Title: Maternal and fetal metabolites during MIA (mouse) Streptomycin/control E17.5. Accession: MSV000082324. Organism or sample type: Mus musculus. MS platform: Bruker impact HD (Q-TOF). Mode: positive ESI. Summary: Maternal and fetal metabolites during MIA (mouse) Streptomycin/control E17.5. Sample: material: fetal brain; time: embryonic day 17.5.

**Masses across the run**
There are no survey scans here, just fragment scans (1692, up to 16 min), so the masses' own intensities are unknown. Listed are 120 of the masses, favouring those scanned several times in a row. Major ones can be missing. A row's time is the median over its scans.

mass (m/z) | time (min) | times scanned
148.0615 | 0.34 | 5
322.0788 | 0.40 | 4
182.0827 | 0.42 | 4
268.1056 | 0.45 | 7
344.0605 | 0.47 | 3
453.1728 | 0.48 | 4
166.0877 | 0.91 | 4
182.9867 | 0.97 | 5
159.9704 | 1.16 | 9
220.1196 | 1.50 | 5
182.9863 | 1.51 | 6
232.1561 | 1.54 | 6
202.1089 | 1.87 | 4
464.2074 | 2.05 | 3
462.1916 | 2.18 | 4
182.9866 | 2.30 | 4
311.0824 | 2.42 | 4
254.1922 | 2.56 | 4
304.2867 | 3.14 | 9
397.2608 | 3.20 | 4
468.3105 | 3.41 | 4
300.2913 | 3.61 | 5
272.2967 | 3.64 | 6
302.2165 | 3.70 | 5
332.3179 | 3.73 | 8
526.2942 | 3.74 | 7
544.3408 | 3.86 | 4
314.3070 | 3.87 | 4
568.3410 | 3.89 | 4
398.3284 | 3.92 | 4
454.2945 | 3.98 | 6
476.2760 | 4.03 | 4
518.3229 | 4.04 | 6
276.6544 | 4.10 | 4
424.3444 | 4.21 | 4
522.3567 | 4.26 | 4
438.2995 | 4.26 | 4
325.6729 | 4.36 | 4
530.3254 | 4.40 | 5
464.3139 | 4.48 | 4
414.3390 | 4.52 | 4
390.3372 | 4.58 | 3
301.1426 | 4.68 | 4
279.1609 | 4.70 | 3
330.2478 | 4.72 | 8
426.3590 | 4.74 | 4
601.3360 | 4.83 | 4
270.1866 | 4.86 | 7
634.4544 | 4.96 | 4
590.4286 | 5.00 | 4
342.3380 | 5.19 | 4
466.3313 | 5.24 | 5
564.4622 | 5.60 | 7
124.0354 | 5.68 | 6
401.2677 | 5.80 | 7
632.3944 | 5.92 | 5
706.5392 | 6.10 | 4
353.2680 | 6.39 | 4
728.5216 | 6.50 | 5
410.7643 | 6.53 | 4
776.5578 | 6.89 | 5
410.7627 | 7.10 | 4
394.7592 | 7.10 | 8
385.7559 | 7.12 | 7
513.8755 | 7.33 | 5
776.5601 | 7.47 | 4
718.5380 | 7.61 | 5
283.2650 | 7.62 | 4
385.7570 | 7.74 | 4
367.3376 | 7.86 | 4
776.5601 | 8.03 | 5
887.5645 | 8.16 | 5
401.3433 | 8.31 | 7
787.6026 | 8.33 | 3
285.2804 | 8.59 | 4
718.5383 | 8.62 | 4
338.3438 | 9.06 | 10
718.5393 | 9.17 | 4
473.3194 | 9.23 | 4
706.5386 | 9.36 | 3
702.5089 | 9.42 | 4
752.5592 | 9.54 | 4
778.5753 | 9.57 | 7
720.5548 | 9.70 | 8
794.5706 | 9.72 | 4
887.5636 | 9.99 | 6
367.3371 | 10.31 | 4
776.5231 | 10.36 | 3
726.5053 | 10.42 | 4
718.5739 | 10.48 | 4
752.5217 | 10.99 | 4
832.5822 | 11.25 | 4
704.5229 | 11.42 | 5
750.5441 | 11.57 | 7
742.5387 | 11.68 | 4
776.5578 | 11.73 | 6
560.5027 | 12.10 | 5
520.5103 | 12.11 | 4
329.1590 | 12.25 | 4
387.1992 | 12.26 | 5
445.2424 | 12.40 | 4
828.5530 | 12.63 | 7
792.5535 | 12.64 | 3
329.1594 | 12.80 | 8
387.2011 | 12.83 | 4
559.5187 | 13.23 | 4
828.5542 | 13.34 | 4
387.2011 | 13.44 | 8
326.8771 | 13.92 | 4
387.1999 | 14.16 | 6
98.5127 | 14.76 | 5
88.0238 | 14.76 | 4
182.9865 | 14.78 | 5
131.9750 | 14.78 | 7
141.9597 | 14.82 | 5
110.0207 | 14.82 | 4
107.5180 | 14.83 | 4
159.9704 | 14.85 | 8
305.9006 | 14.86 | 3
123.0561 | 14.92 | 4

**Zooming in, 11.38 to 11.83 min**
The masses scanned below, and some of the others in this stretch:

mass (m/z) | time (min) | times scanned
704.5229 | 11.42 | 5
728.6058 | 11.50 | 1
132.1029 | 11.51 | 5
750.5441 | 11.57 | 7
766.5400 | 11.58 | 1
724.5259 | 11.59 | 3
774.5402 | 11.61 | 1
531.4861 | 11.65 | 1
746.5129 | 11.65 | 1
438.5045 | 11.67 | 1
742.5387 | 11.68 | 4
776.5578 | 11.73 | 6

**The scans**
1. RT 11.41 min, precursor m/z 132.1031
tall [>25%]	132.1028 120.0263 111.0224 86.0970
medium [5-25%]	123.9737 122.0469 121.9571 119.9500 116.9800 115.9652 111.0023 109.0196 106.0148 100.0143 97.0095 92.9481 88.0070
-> Tentatively Leucine, CC(C)CC(N)C(=O)O or a related isomer (C6H13NO2, [M+H]+). Some main peaks are unassigned, so the spectrum may be mixed.

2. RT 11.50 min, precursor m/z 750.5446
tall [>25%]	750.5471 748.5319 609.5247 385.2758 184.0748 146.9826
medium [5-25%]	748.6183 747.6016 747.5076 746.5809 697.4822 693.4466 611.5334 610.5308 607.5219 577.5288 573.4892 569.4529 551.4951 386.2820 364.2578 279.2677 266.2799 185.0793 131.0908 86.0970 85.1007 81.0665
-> The ion is C43H77NO7P+. Class: Glycerophospholipids.
Assigned peaks: m/z 750.5471 C43H77NO7P+ precursor; m/z 607.5219 C38H72O3P+; m/z 573.4892 C37H65O4+; m/z 279.2677 C19H35O+; m/z 86.0970 C5H12N+; m/z 85.1007 C6H13+

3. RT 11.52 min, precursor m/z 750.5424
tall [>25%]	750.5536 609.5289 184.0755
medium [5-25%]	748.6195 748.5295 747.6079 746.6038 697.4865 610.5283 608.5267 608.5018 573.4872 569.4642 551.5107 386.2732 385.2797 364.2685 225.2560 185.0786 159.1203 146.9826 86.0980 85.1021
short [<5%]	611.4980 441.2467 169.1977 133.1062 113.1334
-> Ion formula probably C43H77NO7P+. Class: Glycerophospholipids. A better scan would help confirm this.
Assigned peaks: m/z 750.5536 C43H77NO7P+ precursor; m/z 609.5289 C41H69O3+; m/z 569.4642 C37H61O4+; m/z 551.5107 C35H67O4+; m/z 441.2467 C23H38O6P+; m/z 386.2732 C24H36NO3+; m/z 113.1334 C8H17+; m/z 86.0980 C5H12N+; m/z 85.1021 C6H13+

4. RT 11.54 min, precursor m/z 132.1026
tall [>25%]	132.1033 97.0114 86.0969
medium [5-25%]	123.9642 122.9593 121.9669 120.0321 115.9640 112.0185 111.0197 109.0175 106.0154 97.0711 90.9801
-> Ion C6H14NO2+, likely [M+H]+ of C6H13NO2; structure open.

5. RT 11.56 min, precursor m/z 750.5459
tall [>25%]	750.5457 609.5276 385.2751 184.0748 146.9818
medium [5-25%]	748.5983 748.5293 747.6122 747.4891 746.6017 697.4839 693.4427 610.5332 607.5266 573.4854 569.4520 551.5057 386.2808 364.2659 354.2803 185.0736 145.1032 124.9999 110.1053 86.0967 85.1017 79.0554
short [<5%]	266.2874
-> The ion is C43H77NO7P+.
Assigned peaks: m/z 750.5457 C43H77NO7P+ precursor; m/z 609.5276 C41H69O3+; m/z 551.5057 C35H67O4+; m/z 266.2874 C18H36N+; m/z 145.1032 C11H13+; m/z 124.9999 C2H6O4P+; m/z 86.0967 C5H12N+; m/z 85.1017 C6H13+; m/z 79.0554 C6H7+

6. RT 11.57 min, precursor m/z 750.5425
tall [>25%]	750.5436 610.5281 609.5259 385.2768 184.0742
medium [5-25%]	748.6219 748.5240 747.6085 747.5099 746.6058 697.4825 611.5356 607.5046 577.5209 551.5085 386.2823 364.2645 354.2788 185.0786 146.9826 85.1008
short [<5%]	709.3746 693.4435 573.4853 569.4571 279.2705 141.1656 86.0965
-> The ion is C43H77NO7P+. Class: Glycerophospholipids.
Assigned peaks: m/z 750.5436 C43H77NO7P+ precursor; m/z 609.5259 C41H69O3+; m/z 577.5209 C37H69O4+; m/z 551.5085 C35H67O4+; m/z 184.0742 C5H15NO4P+; m/z 86.0965 C5H12N+; m/z 85.1008 C6H13+

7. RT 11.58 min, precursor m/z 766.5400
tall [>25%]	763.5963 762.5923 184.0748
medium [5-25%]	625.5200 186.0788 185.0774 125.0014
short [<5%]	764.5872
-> Ion formula probably C43H77NO8P+.

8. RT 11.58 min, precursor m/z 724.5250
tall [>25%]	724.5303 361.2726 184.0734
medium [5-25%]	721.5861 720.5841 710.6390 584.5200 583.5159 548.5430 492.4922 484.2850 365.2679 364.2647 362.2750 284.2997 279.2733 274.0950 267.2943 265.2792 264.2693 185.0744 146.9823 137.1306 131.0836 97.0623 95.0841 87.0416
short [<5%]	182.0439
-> Ion C41H75NO7P+, likely [M+H]+ of C41H74NO7P; structure open. A better scan would help confirm this.
Assigned peaks: m/z 724.5303 C41H75NO7P+ precursor; m/z 583.5159 C39H67O3+; m/z 548.5430 C36H70NO2+; m/z 484.2850 C25H43NO6P+; m/z 361.2726 C23H37O3+; m/z 264.2693 C18H34N+; m/z 184.0734 C5H15NO4P+; m/z 182.0439 C8H8NO4+

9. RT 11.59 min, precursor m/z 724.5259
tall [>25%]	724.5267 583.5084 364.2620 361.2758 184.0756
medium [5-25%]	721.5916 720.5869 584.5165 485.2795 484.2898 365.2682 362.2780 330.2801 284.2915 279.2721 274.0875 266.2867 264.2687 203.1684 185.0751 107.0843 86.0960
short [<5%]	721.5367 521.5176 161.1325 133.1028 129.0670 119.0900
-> The ion is C41H75NO7P+.
Assigned peaks: m/z 724.5267 C41H75NO7P+ precursor; m/z 584.5165 C35H71NO3P+; m/z 583.5084 C39H67O3+; m/z 361.2758 C23H37O3+; m/z 330.2801 C22H36NO+; m/z 279.2721 C19H35O+; m/z 266.2867 C18H36N+; m/z 264.2687 C18H34N+; m/z 161.1325 C12H17+; m/z 133.1028 C10H13+; m/z 107.0843 C8H11+; m/z 86.0960 C5H12N+

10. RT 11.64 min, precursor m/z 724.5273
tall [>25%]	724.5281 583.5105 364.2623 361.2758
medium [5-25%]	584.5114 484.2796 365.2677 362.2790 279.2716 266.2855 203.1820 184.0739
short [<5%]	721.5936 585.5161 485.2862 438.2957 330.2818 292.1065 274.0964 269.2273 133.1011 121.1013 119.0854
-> The ion is C41H75NO7P+. Class: Glycerophospholipids.
Assigned peaks: m/z 724.5281 C41H75NO7P+ precursor; m/z 583.5105 C39H67O3+; m/z 484.2796 C25H43NO6P+; m/z 438.2957 C21H45NO6P+; m/z 361.2758 C23H37O3+; m/z 330.2818 C22H36NO+; m/z 279.2716 C19H35O+; m/z 266.2855 C18H36N+; m/z 203.1820 C15H23+; m/z 184.0739 C5H15NO4P+; m/z 133.1011 C10H13+; m/z 121.1013 C9H13+; m/z 119.0854 C9H11+

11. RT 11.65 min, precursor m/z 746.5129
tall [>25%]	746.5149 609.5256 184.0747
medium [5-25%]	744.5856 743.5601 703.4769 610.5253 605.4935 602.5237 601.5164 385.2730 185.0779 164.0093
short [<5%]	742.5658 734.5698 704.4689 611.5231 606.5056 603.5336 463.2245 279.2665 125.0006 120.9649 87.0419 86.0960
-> Appears at about the same time as scan 8, and together they fit one molecule, C41H74NO7P, as [M+H]+ there and [M+Na]+ here. The ion is then C41H74NNaO7P+.
Assigned peaks: m/z 746.5149 C41H74NNaO7P+ precursor; m/z 704.4689 C38H68NNaO7P+ loss of C3H6; m/z 703.4769 C39H69NaO7P+ loss of C2H5N; m/z 609.5256 C39H70NaO3+; m/z 463.2245 C23H37NaO6P+; m/z 164.0093 C2H8NNaO4P+; m/z 86.0960 C5H12N+

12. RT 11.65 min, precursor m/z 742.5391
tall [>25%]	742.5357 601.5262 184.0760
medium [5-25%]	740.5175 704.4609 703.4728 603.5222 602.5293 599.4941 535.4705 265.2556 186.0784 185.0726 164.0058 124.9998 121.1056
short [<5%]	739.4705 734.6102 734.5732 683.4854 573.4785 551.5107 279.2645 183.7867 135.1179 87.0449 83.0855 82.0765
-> The ion is C41H77NO8P+. Class: Glycerophospholipids.
Assigned peaks: m/z 742.5357 C41H77NO8P+ precursor; m/z 602.5293 C35H73NO4P+; m/z 601.5262 C39H69O4+; m/z 551.5107 C35H67O4+; m/z 265.2556 C18H33O+; m/z 135.1179 C10H15+; m/z 124.9998 C2H6O4P+

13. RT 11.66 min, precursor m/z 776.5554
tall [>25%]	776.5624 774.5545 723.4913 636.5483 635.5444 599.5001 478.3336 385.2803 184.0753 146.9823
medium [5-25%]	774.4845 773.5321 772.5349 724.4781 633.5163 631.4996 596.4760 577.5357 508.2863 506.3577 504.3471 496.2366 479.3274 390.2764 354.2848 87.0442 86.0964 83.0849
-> Ion formula probably C45H79NO7P+.
Assigned peaks: m/z 776.5624 C45H79NO7P+ precursor; m/z 636.5483 C39H75NO3P+; m/z 635.5444 C43H71O3+; m/z 508.2863 C27H43NO6P+; m/z 506.3577 C26H53NO6P+; m/z 504.3471 C26H51NO6P+; m/z 479.3274 C28H48O4P+; m/z 478.3336 C24H49NO6P+; m/z 87.0442 C4H7O2+; m/z 86.0964 C5H12N+; m/z 83.0849 C6H11+

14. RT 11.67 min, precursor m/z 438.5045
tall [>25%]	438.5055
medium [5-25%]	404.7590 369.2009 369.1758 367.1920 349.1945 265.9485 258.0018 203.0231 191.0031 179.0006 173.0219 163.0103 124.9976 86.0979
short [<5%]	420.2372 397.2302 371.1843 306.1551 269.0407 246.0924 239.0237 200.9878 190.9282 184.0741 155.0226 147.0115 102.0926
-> Low-mass fragments fit 86.0979 C5H12N+. No formula scored well. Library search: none.

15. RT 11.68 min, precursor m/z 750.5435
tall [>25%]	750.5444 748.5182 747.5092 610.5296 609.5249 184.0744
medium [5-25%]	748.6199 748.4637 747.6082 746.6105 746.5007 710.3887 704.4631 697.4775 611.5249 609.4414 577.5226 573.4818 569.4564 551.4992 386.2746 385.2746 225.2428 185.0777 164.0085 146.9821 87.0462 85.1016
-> Ion formula probably C43H77NO7P+.

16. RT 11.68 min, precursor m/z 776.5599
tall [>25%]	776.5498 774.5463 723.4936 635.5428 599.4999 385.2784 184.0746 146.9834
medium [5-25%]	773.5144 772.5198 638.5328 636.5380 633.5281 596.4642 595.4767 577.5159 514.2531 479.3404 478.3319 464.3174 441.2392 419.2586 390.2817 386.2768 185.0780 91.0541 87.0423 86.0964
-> Ion formula probably C45H79NO7P+.
Assigned peaks: m/z 635.5428 C43H71O3+; m/z 478.3319 C24H49NO6P+; m/z 464.3174 C23H47NO6P+; m/z 441.2392 C23H38O6P+; m/z 146.9834 C4H4O4P+; m/z 91.0541 C7H7+; m/z 86.0964 C5H12N+

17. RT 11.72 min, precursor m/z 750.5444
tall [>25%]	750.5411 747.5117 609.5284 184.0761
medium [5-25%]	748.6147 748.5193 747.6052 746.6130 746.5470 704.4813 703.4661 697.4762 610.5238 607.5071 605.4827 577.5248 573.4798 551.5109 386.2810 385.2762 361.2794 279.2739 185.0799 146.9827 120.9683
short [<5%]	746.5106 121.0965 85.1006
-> Ion formula probably C43H77NO7P+. Class: Glycerophospholipids.
Assigned peaks: m/z 750.5411 C43H77NO7P+ precursor; m/z 609.5284 C41H69O3+; m/z 577.5248 C37H69O4+; m/z 551.5109 C35H67O4+; m/z 386.2810 C21H41NO3P+; m/z 120.9683 C2H2O4P+; m/z 85.1006 C6H13+

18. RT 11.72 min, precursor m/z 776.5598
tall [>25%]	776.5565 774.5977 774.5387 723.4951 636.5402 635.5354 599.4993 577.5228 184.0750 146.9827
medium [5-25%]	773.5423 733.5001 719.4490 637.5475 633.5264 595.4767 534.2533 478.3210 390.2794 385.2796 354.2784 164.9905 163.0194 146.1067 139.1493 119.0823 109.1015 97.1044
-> Ion formula probably C45H79NO7P+.
Assigned peaks: m/z 776.5565 C45H79NO7P+ precursor; m/z 577.5228 C37H69O4+; m/z 139.1493 C10H19+; m/z 109.1015 C8H13+

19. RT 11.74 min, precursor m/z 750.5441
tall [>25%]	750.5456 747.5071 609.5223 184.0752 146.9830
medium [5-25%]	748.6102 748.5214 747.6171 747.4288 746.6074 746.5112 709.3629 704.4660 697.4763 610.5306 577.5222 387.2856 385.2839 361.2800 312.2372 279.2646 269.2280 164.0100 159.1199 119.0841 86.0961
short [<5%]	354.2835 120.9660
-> Ion formula probably C43H77NO7P+.

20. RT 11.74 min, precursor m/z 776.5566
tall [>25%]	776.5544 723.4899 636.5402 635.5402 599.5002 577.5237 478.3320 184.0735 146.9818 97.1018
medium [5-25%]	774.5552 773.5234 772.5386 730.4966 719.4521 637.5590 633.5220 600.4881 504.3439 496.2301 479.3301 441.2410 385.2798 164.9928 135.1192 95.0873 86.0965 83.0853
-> Ion formula probably C45H79NO7P+.
Assigned peaks: m/z 776.5544 C45H79NO7P+ precursor; m/z 637.5590 C43H73O3+; m/z 577.5237 C37H69O4+; m/z 504.3439 C26H51NO6P+; m/z 479.3301 C28H48O4P+; m/z 478.3320 C24H49NO6P+; m/z 441.2410 C23H38O6P+; m/z 184.0735 C5H15NO4P+; m/z 97.1018 C7H13+; m/z 95.0873 C7H11+; m/z 86.0965 C5H12N+; m/z 83.0853 C6H11+

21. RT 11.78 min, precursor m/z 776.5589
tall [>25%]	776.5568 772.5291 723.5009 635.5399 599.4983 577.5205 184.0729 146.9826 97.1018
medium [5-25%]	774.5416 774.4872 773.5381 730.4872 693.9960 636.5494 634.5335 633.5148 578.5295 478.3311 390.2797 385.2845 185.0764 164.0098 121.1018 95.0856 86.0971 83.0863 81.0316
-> Ion formula probably C45H79NO7P+.

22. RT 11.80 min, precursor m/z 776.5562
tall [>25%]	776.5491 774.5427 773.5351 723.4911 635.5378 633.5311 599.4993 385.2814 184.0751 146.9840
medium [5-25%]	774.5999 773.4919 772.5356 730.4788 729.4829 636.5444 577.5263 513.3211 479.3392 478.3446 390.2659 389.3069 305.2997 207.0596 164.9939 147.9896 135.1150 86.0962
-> Mass differences fit C2H8NO4P to 635.5378. Low-mass fragments fit 86.0962 C5H12N+. No formula scored well. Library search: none.

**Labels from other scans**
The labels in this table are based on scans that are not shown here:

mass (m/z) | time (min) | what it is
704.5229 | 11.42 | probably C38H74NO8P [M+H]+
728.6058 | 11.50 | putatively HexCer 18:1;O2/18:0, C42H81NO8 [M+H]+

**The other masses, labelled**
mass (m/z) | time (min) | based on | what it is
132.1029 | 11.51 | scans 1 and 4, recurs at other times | tentatively Leucine or an isomer, C6H13NO2 [M+H]+ (the spectrum may be mixed) (perhaps background, or a peak's tail)
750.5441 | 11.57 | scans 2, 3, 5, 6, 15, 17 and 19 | C43H77NO7P+
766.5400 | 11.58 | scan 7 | tentatively C43H77NO8P+
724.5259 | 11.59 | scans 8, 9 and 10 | probably C41H74NO7P [M+H]+
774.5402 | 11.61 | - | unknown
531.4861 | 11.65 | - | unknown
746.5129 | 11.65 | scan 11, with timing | probably [M+Na]+ of the molecule that gives 724.5259 (C41H74NO7P)
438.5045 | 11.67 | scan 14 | unknown
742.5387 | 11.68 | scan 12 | C41H77NO8P+
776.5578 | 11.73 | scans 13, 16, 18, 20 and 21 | tentatively C45H79NO7P+

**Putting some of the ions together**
- At 11.59 min, 2 masses probably come from one molecule, C41H74NO7P: 724.5259 [M+H]+ and 746.5129 [M+Na]+.